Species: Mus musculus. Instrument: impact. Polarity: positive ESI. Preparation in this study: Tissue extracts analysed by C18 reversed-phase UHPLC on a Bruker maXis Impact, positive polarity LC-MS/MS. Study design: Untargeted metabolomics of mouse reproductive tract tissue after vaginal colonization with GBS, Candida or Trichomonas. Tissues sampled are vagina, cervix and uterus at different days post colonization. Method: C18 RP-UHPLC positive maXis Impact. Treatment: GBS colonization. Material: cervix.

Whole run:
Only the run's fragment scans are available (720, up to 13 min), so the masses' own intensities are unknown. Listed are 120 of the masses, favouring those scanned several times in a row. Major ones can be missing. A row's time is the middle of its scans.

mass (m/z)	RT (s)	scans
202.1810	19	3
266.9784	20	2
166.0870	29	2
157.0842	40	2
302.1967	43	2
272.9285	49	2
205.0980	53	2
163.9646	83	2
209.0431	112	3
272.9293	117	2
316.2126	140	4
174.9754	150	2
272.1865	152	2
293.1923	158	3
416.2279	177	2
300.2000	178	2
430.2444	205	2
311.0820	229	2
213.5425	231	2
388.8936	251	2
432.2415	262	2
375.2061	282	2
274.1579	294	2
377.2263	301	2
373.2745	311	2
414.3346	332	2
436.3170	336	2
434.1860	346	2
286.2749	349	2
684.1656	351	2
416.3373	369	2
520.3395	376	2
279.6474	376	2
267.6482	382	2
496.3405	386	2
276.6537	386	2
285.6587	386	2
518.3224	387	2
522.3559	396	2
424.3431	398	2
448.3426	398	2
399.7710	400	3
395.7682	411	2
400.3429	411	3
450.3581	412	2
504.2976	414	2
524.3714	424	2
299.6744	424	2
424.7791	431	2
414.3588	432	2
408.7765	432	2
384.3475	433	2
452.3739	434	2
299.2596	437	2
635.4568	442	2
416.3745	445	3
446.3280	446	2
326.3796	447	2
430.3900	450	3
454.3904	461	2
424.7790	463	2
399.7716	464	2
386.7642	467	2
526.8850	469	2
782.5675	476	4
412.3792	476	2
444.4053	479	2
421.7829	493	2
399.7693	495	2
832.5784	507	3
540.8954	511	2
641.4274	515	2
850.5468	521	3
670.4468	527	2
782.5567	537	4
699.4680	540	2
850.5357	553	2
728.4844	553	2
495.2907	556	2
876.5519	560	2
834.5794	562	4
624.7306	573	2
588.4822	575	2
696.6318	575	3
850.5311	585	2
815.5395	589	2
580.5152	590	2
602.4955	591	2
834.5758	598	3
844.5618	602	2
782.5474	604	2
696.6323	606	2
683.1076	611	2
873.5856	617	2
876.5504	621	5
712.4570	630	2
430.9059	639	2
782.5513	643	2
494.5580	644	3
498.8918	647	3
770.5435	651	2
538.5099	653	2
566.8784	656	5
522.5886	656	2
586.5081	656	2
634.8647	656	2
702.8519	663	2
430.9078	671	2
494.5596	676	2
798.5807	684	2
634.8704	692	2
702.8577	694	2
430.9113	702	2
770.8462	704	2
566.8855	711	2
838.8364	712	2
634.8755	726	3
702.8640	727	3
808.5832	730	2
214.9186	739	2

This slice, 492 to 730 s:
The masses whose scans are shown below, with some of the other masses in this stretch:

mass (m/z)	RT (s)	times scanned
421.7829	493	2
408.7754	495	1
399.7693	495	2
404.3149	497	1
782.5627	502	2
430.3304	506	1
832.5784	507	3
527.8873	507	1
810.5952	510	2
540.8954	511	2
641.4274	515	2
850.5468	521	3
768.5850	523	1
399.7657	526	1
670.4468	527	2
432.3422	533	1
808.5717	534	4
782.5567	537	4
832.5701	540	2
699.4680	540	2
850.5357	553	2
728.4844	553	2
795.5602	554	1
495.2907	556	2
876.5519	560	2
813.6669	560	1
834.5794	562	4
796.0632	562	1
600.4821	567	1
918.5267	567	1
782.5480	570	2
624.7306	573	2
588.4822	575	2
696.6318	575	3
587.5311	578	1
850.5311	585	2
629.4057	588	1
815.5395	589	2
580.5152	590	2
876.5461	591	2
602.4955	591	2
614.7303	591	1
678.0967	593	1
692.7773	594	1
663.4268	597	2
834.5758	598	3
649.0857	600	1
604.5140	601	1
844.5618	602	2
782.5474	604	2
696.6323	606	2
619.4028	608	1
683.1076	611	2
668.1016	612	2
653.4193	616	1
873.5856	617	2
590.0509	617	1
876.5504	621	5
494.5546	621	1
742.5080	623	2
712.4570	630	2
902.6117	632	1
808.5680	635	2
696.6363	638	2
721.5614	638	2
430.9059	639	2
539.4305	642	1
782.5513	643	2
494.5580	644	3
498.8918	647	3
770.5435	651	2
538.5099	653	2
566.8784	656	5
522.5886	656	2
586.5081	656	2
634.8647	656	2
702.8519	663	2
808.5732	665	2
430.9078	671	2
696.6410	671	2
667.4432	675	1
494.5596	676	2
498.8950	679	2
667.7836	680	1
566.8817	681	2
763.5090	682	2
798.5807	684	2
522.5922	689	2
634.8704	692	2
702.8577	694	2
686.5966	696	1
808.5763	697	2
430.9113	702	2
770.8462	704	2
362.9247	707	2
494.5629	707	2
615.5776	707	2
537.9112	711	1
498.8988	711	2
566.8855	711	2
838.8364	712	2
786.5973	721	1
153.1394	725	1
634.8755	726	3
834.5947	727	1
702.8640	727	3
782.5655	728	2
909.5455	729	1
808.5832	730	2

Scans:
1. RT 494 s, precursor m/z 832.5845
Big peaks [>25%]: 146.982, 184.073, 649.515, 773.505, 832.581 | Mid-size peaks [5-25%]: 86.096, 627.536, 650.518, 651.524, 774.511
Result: Tentative composition C46H84NNaO8P+. Likely class: Glycerophospholipids.
Peaks: 86.096 C5H12N+ | 146.982 C2H5NaO4P+ | 773.505 C43H75NaO8P+ (C3H9N lost) | 774.511 C42H74NNaO8P+ (C4H10 lost) | 832.581 precursor

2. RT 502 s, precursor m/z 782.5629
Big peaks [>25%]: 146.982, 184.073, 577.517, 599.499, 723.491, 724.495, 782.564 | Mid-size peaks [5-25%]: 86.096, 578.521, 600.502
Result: Tentative composition C42H82NNaO8P+. This scan alone may not settle the call.
Peaks: 86.096 C5H12N+ | 146.982 C2H5NaO4P+ | 723.491 C39H73NaO8P+ (C3H9N lost) | 782.564 precursor

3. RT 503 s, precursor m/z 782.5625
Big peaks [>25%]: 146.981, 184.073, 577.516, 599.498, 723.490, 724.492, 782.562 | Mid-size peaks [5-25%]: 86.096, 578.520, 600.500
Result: Tentative composition C42H82NNaO8P+. This scan alone may not settle the call.
Peaks: 86.096 C5H12N+ | 146.981 C2H5NaO4P+ | 782.562 precursor

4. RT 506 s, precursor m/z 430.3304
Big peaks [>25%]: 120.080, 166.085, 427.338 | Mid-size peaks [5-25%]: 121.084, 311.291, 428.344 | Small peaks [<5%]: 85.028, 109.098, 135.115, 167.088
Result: Tentatively the lipid FA 18:1 amide of phenylalanine (C27H43NO3, [M+H]+).
Peaks: 120.080 C8H10N+ | 166.085 C9H12NO2+

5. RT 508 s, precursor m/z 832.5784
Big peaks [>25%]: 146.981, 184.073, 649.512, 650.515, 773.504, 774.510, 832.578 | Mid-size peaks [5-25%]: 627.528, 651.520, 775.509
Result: Tentative composition C46H84NNaO8P+. Likely class: Glycerophospholipids.
Peaks: 146.981 C2H5NaO4P+ | 832.578 precursor

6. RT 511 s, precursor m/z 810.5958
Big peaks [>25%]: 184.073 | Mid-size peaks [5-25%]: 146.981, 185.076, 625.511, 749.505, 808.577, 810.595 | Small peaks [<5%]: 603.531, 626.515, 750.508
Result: C46H85NO8P+; most likely C46H84NO8P as [M+H]+. No structure assigned. Likely class: Glycerophospholipids.
Peaks: 184.073 C5H15NO4P+ | 810.595 precursor

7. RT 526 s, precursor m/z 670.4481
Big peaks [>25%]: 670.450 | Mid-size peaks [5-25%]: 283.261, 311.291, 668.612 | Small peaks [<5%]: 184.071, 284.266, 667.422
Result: Tentative composition C36H65NO8P+. This scan alone may not settle the call.

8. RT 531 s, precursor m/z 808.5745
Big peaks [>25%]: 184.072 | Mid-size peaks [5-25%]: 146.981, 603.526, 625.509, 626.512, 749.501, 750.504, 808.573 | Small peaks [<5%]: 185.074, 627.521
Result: Tentative composition C46H81NO8P+. What was isolated is the M+2 isotope of that ion.

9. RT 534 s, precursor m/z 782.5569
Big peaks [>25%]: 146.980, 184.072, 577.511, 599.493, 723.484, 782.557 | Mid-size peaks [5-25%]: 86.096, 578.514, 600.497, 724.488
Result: Precursor loses C3H9N to 723.484. By mass alone: 86.096 C5H12N+.

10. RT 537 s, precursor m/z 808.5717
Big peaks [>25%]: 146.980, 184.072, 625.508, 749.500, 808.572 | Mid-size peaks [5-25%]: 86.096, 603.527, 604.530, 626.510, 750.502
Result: Tentative composition C46H81NO8P+. What was isolated is the M+2 isotope of that ion.

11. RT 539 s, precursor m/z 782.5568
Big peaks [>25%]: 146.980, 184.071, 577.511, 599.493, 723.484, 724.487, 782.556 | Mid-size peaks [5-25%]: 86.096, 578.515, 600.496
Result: Precursor loses C3H9N to 723.484. By mass alone: 86.096 C5H12N+.

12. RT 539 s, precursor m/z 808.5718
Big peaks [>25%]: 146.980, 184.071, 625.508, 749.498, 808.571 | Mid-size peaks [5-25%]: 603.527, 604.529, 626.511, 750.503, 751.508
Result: Tentative composition C46H81NO8P+. What was isolated is the M+2 isotope of that ion.

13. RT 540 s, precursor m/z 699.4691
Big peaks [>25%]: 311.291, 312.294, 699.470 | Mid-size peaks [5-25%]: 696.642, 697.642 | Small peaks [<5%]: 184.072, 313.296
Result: Tentative composition C37H68N2O8P+. This scan alone may not settle the call. Some main peaks are unassigned, so the spectrum may be mixed.

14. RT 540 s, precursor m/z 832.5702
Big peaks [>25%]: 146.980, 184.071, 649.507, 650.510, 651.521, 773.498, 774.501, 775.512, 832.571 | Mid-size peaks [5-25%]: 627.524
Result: Precursor loses C3H9N to 773.498.

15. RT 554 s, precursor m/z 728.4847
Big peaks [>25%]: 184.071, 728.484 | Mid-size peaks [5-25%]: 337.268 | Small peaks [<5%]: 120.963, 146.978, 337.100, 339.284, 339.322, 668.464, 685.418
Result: Tentative composition C39H71NO9P+. This scan alone may not settle the call.

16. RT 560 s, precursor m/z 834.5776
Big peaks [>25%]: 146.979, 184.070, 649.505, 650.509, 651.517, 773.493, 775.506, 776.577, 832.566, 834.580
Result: Precursor loses C3H9N to 775.506.

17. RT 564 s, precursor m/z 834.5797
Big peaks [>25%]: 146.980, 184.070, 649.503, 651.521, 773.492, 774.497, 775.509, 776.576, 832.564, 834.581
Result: Precursor loses C3H9N to 775.509.

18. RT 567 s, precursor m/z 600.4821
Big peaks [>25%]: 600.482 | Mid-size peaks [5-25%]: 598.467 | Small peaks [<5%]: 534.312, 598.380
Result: Tentative composition C34H66NO7+.

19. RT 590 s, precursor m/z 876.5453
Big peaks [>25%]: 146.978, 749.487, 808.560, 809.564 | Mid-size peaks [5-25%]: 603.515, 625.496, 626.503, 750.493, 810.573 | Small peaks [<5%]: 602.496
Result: Tentative composition C46H80NNaO11P+. This scan alone may not settle the call.

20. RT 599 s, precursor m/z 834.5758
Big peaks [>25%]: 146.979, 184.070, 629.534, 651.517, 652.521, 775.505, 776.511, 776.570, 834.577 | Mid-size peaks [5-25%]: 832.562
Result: Precursor loses C3H9N to 775.505.

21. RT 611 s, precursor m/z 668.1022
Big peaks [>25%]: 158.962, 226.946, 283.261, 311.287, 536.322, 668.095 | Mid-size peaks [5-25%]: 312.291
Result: Likely inorganic or metal-containing ion. This scan alone may not settle the call.

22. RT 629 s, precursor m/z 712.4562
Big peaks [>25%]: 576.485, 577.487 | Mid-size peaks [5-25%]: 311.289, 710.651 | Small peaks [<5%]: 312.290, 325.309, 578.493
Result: Formula candidates: C38H67NO9P+ 0.18.

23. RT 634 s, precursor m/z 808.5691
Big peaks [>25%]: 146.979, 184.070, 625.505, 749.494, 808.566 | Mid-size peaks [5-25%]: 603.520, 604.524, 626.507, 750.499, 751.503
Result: Precursor loses C3H9N to 749.494.

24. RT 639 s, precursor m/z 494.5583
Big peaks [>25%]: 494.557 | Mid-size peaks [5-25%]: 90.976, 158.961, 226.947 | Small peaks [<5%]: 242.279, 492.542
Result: Likely inorganic or metal-containing ion. This scan alone may not settle the call.

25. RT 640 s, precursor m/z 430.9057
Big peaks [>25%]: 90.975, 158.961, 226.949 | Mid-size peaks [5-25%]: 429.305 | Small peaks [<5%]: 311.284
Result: Likely inorganic or metal-containing ion.

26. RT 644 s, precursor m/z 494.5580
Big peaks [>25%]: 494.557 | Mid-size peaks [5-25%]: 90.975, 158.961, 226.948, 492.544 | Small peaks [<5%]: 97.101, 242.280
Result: Likely inorganic or metal-containing ion.

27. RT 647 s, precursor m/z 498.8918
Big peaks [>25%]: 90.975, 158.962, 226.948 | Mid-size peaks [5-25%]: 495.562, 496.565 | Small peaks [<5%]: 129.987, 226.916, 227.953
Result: Likely inorganic or metal-containing ion.

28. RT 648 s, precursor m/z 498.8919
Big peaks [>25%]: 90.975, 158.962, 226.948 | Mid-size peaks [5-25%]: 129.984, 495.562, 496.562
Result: Likely inorganic or metal-containing ion.

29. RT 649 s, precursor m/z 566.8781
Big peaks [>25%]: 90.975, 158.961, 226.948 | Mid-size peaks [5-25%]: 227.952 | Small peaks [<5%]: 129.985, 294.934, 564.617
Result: Likely inorganic or metal-containing ion.

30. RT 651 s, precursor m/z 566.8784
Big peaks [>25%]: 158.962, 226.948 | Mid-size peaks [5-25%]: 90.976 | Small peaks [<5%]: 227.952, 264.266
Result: Likely inorganic or metal-containing ion.

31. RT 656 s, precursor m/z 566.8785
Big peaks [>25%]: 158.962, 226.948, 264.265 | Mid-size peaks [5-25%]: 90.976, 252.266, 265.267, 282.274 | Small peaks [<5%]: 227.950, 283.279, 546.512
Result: Likely inorganic or metal-containing ion. This scan alone may not settle the call.

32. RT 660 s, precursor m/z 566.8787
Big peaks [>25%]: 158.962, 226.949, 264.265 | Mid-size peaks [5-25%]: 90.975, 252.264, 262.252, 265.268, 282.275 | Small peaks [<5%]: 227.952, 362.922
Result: Likely inorganic or metal-containing ion.

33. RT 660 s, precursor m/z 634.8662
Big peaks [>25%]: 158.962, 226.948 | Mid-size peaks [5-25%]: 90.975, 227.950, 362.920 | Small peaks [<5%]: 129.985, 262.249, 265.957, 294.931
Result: Likely inorganic or metal-containing ion.

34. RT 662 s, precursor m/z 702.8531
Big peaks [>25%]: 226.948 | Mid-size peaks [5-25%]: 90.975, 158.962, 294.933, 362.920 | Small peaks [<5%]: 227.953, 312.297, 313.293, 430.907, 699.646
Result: Reads as salt cluster ion (C7H14O21P2Na9+).

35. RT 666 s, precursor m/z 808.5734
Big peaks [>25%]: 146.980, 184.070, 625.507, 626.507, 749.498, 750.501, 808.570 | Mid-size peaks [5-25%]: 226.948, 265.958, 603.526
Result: Precursor loses C3H9N to 749.498.

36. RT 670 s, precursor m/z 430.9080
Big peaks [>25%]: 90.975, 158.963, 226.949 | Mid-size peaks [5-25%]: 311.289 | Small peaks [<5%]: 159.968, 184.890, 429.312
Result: Likely inorganic or metal-containing ion.

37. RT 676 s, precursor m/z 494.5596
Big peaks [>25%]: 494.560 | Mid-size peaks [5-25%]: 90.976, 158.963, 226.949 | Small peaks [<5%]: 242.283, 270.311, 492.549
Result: Likely inorganic or metal-containing ion. This scan alone may not settle the call.

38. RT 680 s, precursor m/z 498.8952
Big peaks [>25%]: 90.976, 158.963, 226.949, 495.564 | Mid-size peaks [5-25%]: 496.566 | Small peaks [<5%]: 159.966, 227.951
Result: Likely inorganic or metal-containing ion.

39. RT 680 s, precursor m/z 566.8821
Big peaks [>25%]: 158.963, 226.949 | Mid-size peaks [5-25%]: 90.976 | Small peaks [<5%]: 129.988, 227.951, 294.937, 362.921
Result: Likely inorganic or metal-containing ion.

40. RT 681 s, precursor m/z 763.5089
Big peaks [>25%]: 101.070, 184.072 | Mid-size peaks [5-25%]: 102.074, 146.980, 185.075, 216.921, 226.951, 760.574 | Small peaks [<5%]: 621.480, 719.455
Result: Tentative composition C41H74NNaO8P+. What was isolated is the M+1 isotope of that ion.

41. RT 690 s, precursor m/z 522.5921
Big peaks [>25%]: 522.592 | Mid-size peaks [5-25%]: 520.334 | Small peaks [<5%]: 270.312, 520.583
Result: Likely inorganic or metal-containing ion. This scan alone may not settle the call.

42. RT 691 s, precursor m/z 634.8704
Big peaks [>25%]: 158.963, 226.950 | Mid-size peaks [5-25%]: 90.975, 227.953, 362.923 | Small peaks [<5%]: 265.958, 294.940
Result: Likely inorganic or metal-containing ion.

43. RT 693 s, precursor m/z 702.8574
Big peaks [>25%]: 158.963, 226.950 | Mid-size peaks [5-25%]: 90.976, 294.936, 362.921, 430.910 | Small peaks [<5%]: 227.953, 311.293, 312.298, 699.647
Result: Reads as salt cluster ion (C7H14O21P2Na9+).

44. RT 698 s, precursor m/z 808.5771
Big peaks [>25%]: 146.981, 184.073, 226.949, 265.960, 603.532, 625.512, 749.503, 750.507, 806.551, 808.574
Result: Precursor loses C3H9N to 749.503. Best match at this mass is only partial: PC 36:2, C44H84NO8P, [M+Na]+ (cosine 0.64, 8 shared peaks).

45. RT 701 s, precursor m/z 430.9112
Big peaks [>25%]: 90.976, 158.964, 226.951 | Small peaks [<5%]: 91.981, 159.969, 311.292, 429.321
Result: Likely salt cluster ion.

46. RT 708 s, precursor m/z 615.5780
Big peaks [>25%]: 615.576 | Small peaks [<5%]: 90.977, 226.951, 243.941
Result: Likely inorganic or metal-containing ion. This scan alone may not settle the call.

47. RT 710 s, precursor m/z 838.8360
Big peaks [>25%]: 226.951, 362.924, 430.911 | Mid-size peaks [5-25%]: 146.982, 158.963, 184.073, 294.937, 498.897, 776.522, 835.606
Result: Likely salt cluster ion.

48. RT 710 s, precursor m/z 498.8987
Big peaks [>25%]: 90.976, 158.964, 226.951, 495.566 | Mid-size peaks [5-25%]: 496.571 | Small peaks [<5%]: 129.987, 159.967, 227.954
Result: Likely salt cluster ion.

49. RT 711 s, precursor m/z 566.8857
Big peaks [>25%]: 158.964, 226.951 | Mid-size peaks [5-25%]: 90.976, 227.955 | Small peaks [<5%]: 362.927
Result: Likely salt cluster ion.

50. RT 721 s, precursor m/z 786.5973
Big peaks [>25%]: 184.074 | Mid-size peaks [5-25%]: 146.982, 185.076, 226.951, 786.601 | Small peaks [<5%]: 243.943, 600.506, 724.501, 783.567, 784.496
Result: Tentative composition C44H85NO8P+. This scan alone may not settle the call.
Peaks: 184.074 C5H15NO4P+ | 786.601 precursor

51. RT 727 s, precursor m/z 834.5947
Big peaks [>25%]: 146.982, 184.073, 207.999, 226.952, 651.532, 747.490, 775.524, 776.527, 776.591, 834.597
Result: Precursor loses C3H9N to 775.524.

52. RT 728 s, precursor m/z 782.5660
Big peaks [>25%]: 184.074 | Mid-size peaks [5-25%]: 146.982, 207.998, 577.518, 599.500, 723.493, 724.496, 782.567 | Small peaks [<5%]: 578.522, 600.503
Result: Ion formula C42H82NNaO8P+; adduct and structure open. Likely class: Glycerophospholipids.
Peaks: 146.982 C2H5NaO4P+ | 207.998 C3H8NNaO6P+ | 723.493 C39H73NaO8P+ (C3H9N lost) | 724.496 C38H72NNaO8P+ (C4H10 lost) | 782.567 precursor

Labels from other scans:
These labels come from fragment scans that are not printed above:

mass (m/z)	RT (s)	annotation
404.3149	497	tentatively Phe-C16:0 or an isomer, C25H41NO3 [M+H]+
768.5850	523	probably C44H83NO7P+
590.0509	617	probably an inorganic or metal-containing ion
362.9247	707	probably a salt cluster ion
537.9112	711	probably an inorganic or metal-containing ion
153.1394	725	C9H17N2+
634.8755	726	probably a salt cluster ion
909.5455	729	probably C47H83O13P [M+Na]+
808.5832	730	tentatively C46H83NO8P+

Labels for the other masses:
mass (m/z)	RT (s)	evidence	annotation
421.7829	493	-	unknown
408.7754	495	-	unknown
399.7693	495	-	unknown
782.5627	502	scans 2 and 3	tentatively C42H82NNaO8P+
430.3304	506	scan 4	tentatively FA 18:1 amide of phenylalanine, C27H43NO3 [M+H]+
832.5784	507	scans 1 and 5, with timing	probably [M+Na]+ of the molecule that gives 810.5952 (C46H84NO8P)
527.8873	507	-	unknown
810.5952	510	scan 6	probably C46H84NO8P [M+H]+
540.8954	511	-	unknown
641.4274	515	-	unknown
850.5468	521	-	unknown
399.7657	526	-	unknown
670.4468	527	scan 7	tentatively C36H65NO8P+
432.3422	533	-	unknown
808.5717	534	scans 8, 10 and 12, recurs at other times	perhaps an isotope peak of C46H81NO8P+ (perhaps background, or a peak's tail)
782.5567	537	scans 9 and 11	unknown
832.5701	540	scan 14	unknown
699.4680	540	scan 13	tentatively C37H68N2O8P+ (the spectrum may be mixed)
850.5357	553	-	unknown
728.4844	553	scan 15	tentatively C39H71NO9P+
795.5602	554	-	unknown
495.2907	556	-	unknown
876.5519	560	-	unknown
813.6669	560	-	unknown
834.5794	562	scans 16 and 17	unknown
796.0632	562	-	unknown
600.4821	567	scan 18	tentatively C34H66NO7+
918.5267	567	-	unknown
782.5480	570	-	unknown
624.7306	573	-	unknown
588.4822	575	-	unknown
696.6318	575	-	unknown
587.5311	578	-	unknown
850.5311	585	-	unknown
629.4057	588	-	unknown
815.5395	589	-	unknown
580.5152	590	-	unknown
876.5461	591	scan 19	tentatively C46H80NNaO11P+
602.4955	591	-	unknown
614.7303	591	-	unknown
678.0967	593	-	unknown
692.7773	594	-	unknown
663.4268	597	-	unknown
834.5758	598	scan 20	unknown
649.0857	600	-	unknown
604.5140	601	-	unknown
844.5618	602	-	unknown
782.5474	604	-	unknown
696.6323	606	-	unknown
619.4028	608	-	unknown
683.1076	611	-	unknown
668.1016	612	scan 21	probably an inorganic or metal-containing ion
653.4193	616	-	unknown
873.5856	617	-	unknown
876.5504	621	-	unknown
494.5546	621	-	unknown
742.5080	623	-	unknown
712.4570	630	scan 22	unknown
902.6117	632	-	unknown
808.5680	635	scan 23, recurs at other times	unknown (perhaps background, or a peak's tail)
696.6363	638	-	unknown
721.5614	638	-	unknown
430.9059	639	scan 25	probably an inorganic or metal-containing ion
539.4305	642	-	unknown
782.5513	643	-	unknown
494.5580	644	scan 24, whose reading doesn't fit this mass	unknown
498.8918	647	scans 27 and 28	probably an inorganic or metal-containing ion
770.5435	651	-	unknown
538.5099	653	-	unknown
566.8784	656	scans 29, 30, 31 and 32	probably an inorganic or metal-containing ion
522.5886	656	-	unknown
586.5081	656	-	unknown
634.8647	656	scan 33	probably an inorganic or metal-containing ion
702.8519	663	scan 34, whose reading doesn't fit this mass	unknown
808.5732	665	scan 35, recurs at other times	unknown (perhaps background, or a peak's tail)
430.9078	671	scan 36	probably an inorganic or metal-containing ion
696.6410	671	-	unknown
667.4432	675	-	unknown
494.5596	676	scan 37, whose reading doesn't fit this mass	unknown
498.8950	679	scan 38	probably an inorganic or metal-containing ion
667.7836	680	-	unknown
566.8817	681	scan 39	probably an inorganic or metal-containing ion
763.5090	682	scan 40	perhaps an isotope peak of C41H74NNaO8P+
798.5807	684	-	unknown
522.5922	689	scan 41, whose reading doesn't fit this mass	unknown
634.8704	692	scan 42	probably an inorganic or metal-containing ion
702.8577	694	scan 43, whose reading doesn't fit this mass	unknown
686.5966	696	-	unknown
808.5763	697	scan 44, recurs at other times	unknown (perhaps background, or a peak's tail)
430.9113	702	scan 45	probably a salt cluster ion
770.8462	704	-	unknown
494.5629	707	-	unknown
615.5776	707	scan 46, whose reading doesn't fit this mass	unknown
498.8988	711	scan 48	probably a salt cluster ion
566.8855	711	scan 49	probably a salt cluster ion
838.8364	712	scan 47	probably a salt cluster ion
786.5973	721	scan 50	tentatively C44H85NO8P+
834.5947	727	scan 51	unknown
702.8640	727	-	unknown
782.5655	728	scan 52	C42H82NNaO8P+

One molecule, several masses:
- At 510 s, 2 masses probably come from one molecule, C46H84NO8P: 810.5952 [M+H]+ and 832.5784 [M+Na]+.